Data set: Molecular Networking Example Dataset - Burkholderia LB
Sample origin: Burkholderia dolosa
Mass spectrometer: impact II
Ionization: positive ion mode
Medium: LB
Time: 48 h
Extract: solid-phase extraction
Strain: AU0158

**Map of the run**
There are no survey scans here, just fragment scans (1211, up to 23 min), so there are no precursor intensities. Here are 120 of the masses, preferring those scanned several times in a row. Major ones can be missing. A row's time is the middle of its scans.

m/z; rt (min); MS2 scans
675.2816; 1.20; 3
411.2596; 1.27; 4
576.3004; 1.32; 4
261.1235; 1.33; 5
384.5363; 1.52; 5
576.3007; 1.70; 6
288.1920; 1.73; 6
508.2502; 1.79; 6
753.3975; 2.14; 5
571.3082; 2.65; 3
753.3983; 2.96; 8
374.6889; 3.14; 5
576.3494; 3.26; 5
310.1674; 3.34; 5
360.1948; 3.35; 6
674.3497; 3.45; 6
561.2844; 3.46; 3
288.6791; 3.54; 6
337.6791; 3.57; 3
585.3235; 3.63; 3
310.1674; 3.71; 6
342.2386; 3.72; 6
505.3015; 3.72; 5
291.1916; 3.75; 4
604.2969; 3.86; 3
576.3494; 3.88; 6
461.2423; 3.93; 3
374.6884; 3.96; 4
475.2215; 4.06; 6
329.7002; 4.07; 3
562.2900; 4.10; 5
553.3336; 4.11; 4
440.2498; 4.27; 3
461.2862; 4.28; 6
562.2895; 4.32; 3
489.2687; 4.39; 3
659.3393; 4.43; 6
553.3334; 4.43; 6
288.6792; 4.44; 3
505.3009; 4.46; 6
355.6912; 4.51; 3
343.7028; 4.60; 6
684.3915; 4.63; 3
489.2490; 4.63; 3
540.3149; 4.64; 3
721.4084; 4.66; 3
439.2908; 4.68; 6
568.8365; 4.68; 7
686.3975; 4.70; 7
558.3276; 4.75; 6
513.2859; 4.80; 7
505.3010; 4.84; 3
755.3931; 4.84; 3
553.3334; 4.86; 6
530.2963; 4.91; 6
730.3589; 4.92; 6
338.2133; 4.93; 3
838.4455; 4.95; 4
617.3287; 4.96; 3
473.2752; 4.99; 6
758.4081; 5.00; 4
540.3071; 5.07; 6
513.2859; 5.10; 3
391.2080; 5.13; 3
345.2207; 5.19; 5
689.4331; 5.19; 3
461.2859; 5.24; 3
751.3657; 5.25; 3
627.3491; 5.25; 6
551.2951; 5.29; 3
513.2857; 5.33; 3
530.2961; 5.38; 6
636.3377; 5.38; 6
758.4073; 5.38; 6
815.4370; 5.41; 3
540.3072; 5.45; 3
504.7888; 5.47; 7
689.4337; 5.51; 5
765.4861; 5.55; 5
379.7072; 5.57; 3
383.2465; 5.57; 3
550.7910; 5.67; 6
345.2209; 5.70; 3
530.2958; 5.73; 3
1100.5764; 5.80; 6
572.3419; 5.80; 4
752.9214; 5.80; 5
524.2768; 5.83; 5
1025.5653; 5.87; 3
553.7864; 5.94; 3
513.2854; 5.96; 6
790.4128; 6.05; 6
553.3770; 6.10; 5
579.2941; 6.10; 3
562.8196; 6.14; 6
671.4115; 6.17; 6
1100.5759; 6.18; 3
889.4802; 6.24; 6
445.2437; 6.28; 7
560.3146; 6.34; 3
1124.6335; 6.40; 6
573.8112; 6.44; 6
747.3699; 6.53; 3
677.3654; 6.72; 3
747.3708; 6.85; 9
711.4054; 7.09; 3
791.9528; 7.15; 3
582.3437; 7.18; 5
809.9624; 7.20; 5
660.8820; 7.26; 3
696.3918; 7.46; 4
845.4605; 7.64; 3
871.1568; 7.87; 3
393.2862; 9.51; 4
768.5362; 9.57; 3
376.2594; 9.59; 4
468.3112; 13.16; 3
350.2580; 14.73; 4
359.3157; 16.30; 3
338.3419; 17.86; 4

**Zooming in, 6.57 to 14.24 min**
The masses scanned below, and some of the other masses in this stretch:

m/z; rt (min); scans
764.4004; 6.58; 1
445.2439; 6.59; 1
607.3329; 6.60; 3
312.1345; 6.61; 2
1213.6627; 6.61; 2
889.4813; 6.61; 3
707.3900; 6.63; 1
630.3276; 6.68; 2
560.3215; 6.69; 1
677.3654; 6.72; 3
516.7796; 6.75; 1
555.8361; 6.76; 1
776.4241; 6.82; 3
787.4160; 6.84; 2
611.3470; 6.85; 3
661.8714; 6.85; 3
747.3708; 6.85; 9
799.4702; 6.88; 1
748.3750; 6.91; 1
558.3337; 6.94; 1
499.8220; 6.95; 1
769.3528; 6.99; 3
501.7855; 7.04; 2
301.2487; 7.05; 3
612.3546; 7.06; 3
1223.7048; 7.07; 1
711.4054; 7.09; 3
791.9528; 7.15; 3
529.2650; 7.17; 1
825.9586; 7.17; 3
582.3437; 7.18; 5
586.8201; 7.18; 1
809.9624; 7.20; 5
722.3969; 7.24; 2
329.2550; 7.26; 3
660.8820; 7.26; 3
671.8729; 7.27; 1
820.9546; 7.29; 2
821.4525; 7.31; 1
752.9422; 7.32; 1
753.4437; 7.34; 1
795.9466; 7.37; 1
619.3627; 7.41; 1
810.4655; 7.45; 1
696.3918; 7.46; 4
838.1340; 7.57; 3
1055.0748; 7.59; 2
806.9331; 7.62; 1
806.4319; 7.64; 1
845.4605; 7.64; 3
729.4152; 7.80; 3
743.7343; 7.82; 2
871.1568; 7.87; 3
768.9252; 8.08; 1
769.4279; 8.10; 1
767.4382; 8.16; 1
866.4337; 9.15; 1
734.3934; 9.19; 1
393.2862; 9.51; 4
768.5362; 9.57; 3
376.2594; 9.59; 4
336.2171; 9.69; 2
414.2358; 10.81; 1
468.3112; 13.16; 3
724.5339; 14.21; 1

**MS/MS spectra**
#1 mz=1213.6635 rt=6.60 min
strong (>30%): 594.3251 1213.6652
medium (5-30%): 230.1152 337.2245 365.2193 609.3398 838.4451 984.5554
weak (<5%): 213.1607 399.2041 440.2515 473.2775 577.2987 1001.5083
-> Tentative composition C61H89N12O14+.

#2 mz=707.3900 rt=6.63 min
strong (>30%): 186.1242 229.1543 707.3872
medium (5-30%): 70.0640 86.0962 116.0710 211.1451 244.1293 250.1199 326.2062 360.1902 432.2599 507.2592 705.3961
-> Low-mass fragments fit 116.0710 C5H10NO2+, 86.0962 C5H12N+, 70.0640 C4H8N+. Often a marker: 86.0962 (leucine or isoleucine immonium), 70.0640 (proline immonium); isomers are possible.

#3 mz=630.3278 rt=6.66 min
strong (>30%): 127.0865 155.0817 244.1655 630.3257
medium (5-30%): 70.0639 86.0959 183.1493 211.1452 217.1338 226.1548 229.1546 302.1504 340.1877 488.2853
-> Tentative composition C30H44N7O8+. The call may need more than this one scan. Confidence 0.62.
Chance of each structure for C30H43N7O8 [M+H]+: NCCCCC(NC(=O)C1CCC(=O)N1)C(=O)NC(Cc1ccccc1)C(=O)N1CCCC1C(=O)NC(CCC(N)=O)C(=O)O (in silico), p=0.11 | not listed, p=0.89
Assigned peaks: 70.0639 C4H8N+ | 86.0959 C5H12N+ | 127.0865 C6H11N2O+ | 155.0817 C7H11N2O2+ | 183.1493 C10H19N2O+ | 211.1452 C11H19N2O2+ | 217.1338 C13H17N2O+ | 226.1548 C11H20N3O2+ | 229.1546 C11H21N2O3+ | 244.1655 C11H22N3O3+ | 302.1504 C16H20N3O3+ | 630.3257 C30H44N7O8+ (precursor)

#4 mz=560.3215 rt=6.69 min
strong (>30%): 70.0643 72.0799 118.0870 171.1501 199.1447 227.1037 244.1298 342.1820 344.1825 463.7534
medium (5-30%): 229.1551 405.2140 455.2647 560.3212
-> Low-mass fragments fit 118.0870 C5H12NO2+, 72.0799 C4H10N+, 70.0643 C4H8N+. Often a marker: 70.0643 (proline immonium); isomers are possible.

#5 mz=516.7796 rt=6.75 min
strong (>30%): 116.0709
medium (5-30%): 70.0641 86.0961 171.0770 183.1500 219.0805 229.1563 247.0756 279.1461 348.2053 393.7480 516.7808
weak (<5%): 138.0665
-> Low-mass fragments fit 116.0709 C5H10NO2+, 86.0961 C5H12N+, 70.0641 C4H8N+. Often a marker: 70.0641 (proline immonium); isomers are possible.

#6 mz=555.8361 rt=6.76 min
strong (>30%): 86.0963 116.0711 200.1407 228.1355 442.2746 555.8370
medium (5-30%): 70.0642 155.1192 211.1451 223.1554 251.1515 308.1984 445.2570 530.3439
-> Low-mass fragments fit 116.0711 C5H10NO2+, 86.0963 C5H12N+, 70.0642 C4H8N+. Often a marker: 86.0963 (leucine or isoleucine immonium), 70.0642 (proline immonium); isomers are possible.

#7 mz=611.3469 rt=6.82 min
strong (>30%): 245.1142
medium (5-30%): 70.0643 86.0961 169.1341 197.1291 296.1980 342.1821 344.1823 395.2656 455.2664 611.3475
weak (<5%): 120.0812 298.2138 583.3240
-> Low-mass fragments fit 86.0961 C5H12N+, 70.0643 C4H8N+.

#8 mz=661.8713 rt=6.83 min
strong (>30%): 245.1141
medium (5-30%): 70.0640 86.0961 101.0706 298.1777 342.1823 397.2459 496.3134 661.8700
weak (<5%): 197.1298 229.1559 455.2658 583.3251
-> Low-mass fragments fit 101.0706 C4H9N2O+, 86.0961 C5H12N+, 70.0640 C4H8N+.

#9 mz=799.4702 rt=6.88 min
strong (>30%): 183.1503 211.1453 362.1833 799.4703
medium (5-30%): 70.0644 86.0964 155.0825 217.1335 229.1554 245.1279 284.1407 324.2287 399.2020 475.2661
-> Low-mass fragments fit 86.0964 C5H12N+, 70.0644 C4H8N+. Often a marker: 86.0964 (leucine or isoleucine immonium), 70.0644 (proline immonium); isomers are possible.

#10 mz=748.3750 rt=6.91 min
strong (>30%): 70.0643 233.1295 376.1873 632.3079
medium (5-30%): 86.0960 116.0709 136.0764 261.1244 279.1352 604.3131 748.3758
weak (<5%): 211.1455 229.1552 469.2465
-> C39H51N6O9+; most likely C39H50N6O9 as [M+H]+. No structure assigned. The selected precursor is its M+1 isotope peak. Confidence 0.82.

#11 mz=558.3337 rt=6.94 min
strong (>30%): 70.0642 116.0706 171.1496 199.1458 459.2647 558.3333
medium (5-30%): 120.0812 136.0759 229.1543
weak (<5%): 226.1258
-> Low-mass fragments fit 116.0706 C5H10NO2+, 70.0642 C4H8N+. Often a marker: 70.0642 (proline immonium); isomers are possible.

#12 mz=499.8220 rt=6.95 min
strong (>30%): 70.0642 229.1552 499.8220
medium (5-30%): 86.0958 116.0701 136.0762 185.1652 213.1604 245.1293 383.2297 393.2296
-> Low-mass fragments fit 116.0701 C5H10NO2+, 86.0958 C5H12N+, 70.0642 C4H8N+. Often a marker: 86.0958 (leucine or isoleucine immonium), 70.0642 (proline immonium); isomers are possible.

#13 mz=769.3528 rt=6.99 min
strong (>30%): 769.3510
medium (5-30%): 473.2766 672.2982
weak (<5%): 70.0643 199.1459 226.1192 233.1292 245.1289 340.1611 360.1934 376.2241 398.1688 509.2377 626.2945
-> C39H50N6NaO9+; most likely C39H50N6O9 as [M+Na]+. No structure assigned. Confidence 0.87. Class: Polypeptides. Another ion of the same compound would help confirm this.
Assigned peaks: 70.0643 C4H8N+ | 769.3510 C39H50N6NaO9+ (precursor)

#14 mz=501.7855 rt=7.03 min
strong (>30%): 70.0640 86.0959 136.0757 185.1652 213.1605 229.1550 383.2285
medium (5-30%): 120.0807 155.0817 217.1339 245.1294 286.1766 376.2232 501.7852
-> Low-mass fragments fit 86.0959 C5H12N+, 70.0640 C4H8N+. Often a marker: 86.0959 (leucine or isoleucine immonium), 70.0640 (proline immonium); isomers are possible.

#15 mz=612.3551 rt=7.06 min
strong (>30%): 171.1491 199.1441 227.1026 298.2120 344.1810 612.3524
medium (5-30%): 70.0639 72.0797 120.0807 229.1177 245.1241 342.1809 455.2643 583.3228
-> Low-mass fragments fit 72.0797 C4H10N+, 70.0639 C4H8N+. Often a marker: 70.0639 (proline immonium); isomers are possible.

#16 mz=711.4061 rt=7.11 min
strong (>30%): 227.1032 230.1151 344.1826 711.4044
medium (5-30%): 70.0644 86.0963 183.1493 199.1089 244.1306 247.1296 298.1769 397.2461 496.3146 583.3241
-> Low-mass fragments fit 86.0963 C5H12N+, 70.0644 C4H8N+. Often a marker: 70.0644 (proline immonium); isomers are possible.

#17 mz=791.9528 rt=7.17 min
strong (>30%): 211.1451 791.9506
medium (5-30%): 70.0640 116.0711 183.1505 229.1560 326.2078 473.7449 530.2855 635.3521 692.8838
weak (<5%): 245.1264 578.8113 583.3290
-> Low-mass fragments fit 116.0711 C5H10NO2+, 70.0640 C4H8N+. Often a marker: 70.0640 (proline immonium); isomers are possible.

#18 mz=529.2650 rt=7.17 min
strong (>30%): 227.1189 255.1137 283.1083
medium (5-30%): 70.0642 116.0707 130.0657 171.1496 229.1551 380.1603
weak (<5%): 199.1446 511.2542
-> Tentative composition C27H37N4O7+. Another ion of the same compound would help confirm this. Confidence 0.80.
Assigned peaks: 70.0642 C4H8N+ | 116.0707 C5H10NO2+ | 130.0657 C9H8N+ | 171.1496 C9H19N2O+ | 199.1446 C10H19N2O2+ | 227.1189 C14H15N2O+ | 229.1551 C11H21N2O3+ | 255.1137 C15H15N2O2+ | 283.1083 C16H15N2O3+ | 380.1603 C21H22N3O4+ loss of C6H15NO3 | 511.2542 C27H35N4O6+ loss of H2O

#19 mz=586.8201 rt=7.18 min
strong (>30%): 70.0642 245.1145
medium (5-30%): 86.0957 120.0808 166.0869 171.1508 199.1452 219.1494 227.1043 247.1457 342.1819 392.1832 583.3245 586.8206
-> Low-mass fragments fit 86.0957 C5H12N+, 70.0642 C4H8N+. Often a marker: 70.0642 (proline immonium); isomers are possible.

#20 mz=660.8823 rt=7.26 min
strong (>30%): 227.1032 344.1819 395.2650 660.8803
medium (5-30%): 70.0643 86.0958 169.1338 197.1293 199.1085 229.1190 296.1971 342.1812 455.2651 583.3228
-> Low-mass fragments fit 86.0958 C5H12N+, 70.0643 C4H8N+. Often a marker: 70.0643 (proline immonium); isomers are possible.

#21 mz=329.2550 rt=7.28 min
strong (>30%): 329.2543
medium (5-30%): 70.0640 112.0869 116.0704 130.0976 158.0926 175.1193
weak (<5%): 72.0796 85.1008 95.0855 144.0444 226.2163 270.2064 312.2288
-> Level 3: C16H32N4O3 | [M+H]+ | C10:0 N-Acyl Arginine or isomer | CCCCCCCCCC(=O)NC(CCCN=C(N)N)C(=O)O.
Assigned peaks: 70.0640 C4H8N+ | 72.0796 C4H10N+ | 85.1008 C6H13+ | 95.0855 C7H11+ | 112.0869 C5H10N3+ | 116.0704 C5H10NO2+ | 130.0976 C5H12N3O+ loss of C11H21NO2 | 158.0926 C6H12N3O2+ loss of C10H21NO | 175.1193 C6H15N4O2+ loss of C10H18O | 226.2163 C14H28NO+ loss of C2H5N3O2 | 270.2064 C15H28NO3+ loss of CH5N3 | 312.2288 C16H30N3O3+ loss of NH3 | 329.2543 C16H33N4O3+ (precursor)

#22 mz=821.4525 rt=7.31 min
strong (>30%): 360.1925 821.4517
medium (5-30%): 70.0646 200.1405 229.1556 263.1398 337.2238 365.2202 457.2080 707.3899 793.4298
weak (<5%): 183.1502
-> Neutral losses: C2H4 to 793.4298. Low-mass fragments fit 70.0646 C4H8N+.

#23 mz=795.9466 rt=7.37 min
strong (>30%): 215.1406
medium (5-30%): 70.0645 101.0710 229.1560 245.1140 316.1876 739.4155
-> Low-mass fragments fit 101.0710 C4H9N2O+, 70.0645 C4H8N+. Often a marker: 70.0645 (proline immonium); isomers are possible.

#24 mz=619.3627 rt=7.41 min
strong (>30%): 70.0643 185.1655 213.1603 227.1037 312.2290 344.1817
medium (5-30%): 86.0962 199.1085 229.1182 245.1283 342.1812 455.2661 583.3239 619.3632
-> Low-mass fragments fit 86.0962 C5H12N+, 70.0643 C4H8N+. Often a marker: 86.0962 (leucine or isoleucine immonium), 70.0643 (proline immonium); isomers are possible.

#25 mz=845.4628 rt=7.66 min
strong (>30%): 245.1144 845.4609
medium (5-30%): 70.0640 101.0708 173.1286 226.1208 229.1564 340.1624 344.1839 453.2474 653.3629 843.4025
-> Low-mass fragments fit 101.0708 C4H9N2O+, 70.0640 C4H8N+.

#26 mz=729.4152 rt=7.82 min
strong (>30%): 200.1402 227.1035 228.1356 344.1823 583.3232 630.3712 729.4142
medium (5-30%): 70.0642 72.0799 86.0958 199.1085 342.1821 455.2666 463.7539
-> Low-mass fragments fit 86.0958 C5H12N+, 72.0799 C4H10N+, 70.0642 C4H8N+. Often a marker: 70.0642 (proline immonium); isomers are possible.

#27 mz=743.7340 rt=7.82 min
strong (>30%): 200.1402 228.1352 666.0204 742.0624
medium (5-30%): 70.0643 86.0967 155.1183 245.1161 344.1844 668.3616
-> Low-mass fragments fit 86.0967 C5H12N+, 70.0643 C4H8N+. Often a marker: 70.0643 (proline immonium); isomers are possible.

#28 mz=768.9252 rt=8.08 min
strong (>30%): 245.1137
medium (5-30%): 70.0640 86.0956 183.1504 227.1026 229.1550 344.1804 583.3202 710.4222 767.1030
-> Low-mass fragments fit 86.0956 C5H12N+, 70.0640 C4H8N+. Often a marker: 70.0640 (proline immonium); isomers are possible.

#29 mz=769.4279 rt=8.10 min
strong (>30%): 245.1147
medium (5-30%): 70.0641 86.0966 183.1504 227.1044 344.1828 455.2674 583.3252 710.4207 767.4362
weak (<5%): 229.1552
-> Low-mass fragments fit 86.0966 C5H12N+, 70.0641 C4H8N+.

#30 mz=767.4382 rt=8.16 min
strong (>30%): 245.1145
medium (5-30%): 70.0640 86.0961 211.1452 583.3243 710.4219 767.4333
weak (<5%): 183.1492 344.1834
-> Low-mass fragments fit 86.0961 C5H12N+, 70.0640 C4H8N+.

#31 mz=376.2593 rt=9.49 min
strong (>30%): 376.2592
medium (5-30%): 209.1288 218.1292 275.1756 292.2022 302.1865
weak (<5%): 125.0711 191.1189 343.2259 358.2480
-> Tentatively CC(C)(C)C(=O)Nc1cc(NC(=O)C(C)(C)C)cc(NC(=O)C(C)(C)C)c1 (C21H33N3O3, [M+H]+). Confidence 0.69.
Chance of each structure for C21H33N3O3 [M+H]+: CC(C)(C)C(=O)Nc1cc(NC(=O)C(C)(C)C)cc(NC(=O)C(C)(C)C)c1, p=0.69 | not listed, p=0.31
Assigned peaks: 125.0711 C6H9N2O+ | 191.1189 C11H15N2O+ loss of C10H19NO2 | 209.1288 C11H17N2O2+ loss of C10H17NO | 218.1292 C12H16N3O+ loss of C9H18O2 | 275.1756 C16H23N2O2+ loss of C5H11NO | 292.2022 C16H26N3O2+ loss of C5H8O | 302.1865 C17H24N3O2+ loss of C4H10O | 358.2480 C21H32N3O2+ loss of H2O | 376.2592 C21H34N3O3+ (precursor)

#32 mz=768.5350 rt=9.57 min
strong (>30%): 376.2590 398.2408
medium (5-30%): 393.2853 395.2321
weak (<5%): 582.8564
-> Elutes with scan 31, and together they fit one molecule, C21H33N3O3, as [M+H]+ there and [2M+NH4]+ here. That would make the ion C42H70N7O6+.

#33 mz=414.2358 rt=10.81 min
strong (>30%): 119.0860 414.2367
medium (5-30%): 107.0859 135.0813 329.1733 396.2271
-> Tentative formulas, best first: C23H32N3O4+, score 0.49. Neutral losses: H2O to 396.2271. Low-mass fragments fit 119.0860 C9H11+.

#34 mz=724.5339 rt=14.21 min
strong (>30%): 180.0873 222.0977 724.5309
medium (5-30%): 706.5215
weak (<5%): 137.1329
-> C41H74NO9+; most likely C41H73NO9 as [M+H]+. No structure assigned. Confidence 0.90. Class: Prenol lipids.
Chance of each structure for C41H73NO9 [M+H]+: Bacteriohopanepentol ether, CC(CC(O)C(O)C(O)C(O)COC1C(N)C(O)C(O)C1(O)CO)C1CCC2(C)C1CCC1(C)C2CCC2C3(C)CCCC(C)(C)C3CCC21C, p=0.43 | CC(CCC(O)C(O)C(O)COC1C(N)C(O)C(O)C1(O)CO)C1CCC2(C)C1CCC1(C)C2CCC2C3(CO)CCCC(C)(C)C3CCC21C (in silico), p=0.07 | not listed, p=0.50
Assigned peaks: 137.1329 C10H17+ | 180.0873 C6H14NO5+ | 222.0977 C8H16NO6+ | 706.5215 C41H72NO8+ loss of H2O | 724.5309 C41H74NO9+ (precursor)

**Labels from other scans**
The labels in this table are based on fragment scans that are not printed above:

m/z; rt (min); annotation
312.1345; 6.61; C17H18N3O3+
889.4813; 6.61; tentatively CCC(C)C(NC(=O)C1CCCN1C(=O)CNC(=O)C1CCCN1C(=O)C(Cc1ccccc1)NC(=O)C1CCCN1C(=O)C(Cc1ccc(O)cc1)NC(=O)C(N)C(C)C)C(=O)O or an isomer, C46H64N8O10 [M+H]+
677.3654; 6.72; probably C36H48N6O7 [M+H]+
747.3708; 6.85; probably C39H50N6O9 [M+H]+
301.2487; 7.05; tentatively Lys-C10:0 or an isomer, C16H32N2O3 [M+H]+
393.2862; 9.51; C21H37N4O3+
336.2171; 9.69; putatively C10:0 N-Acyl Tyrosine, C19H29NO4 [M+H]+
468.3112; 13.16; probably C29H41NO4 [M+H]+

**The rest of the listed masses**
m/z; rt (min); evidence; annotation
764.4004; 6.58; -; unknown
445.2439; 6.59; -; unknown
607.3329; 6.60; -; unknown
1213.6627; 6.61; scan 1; tentatively C61H89N12O14+
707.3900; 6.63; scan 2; unknown
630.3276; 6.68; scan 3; tentatively C30H44N7O8+
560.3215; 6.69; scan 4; unknown
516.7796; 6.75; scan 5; unknown
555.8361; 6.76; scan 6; unknown
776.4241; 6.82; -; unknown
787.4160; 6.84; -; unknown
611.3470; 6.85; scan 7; unknown
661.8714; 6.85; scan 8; unknown
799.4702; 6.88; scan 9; unknown
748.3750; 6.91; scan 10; perhaps an isotope peak of C39H51N6O9+
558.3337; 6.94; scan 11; unknown
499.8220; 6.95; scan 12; unknown
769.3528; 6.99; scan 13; probably C39H50N6O9 [M+Na]+
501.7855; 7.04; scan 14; unknown
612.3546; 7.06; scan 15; unknown
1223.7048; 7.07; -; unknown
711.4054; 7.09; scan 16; unknown
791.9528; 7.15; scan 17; unknown
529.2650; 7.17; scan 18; tentatively C27H37N4O7+
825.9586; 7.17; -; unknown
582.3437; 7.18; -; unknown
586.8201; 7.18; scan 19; unknown
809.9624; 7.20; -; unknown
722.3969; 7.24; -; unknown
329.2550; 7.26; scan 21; tentatively C10:0 N-Acyl Arginine or an isomer, C16H32N4O3 [M+H]+
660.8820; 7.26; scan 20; unknown
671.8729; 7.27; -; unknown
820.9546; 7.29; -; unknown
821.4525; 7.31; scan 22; unknown
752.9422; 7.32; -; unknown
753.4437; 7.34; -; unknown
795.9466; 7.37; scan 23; unknown
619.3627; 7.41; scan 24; unknown
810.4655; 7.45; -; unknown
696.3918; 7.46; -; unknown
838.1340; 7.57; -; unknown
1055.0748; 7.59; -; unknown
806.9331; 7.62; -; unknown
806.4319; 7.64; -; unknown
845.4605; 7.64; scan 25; unknown
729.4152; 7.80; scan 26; unknown
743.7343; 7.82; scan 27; unknown
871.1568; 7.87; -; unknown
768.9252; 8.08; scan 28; unknown
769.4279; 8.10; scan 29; unknown
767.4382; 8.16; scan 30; unknown
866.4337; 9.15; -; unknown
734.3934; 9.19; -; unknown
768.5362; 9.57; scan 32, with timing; probably [2M+NH4]+ of the molecule that gives 376.2594 (C21H33N3O3), usually a lab contaminant
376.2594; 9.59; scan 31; tentatively CC(C)(C)C(=O)Nc1cc(NC(=O)C(C)(C)C)cc(NC(=O)C(C)(C)C)c1, C21H33N3O3 [M+H]+, usually a lab contaminant
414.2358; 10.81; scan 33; unknown
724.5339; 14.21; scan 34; probably C41H73NO9 [M+H]+

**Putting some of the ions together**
- At 9.59 min, 2 masses probably come from one molecule, tentatively CC(C)(C)C(=O)Nc1cc(NC(=O)C(C)(C)C)cc(NC(=O)C(C)(C)C)c1 (C21H33N3O3), usually a lab contaminant: 376.2594 [M+H]+ and 768.5362 [2M+NH4]+.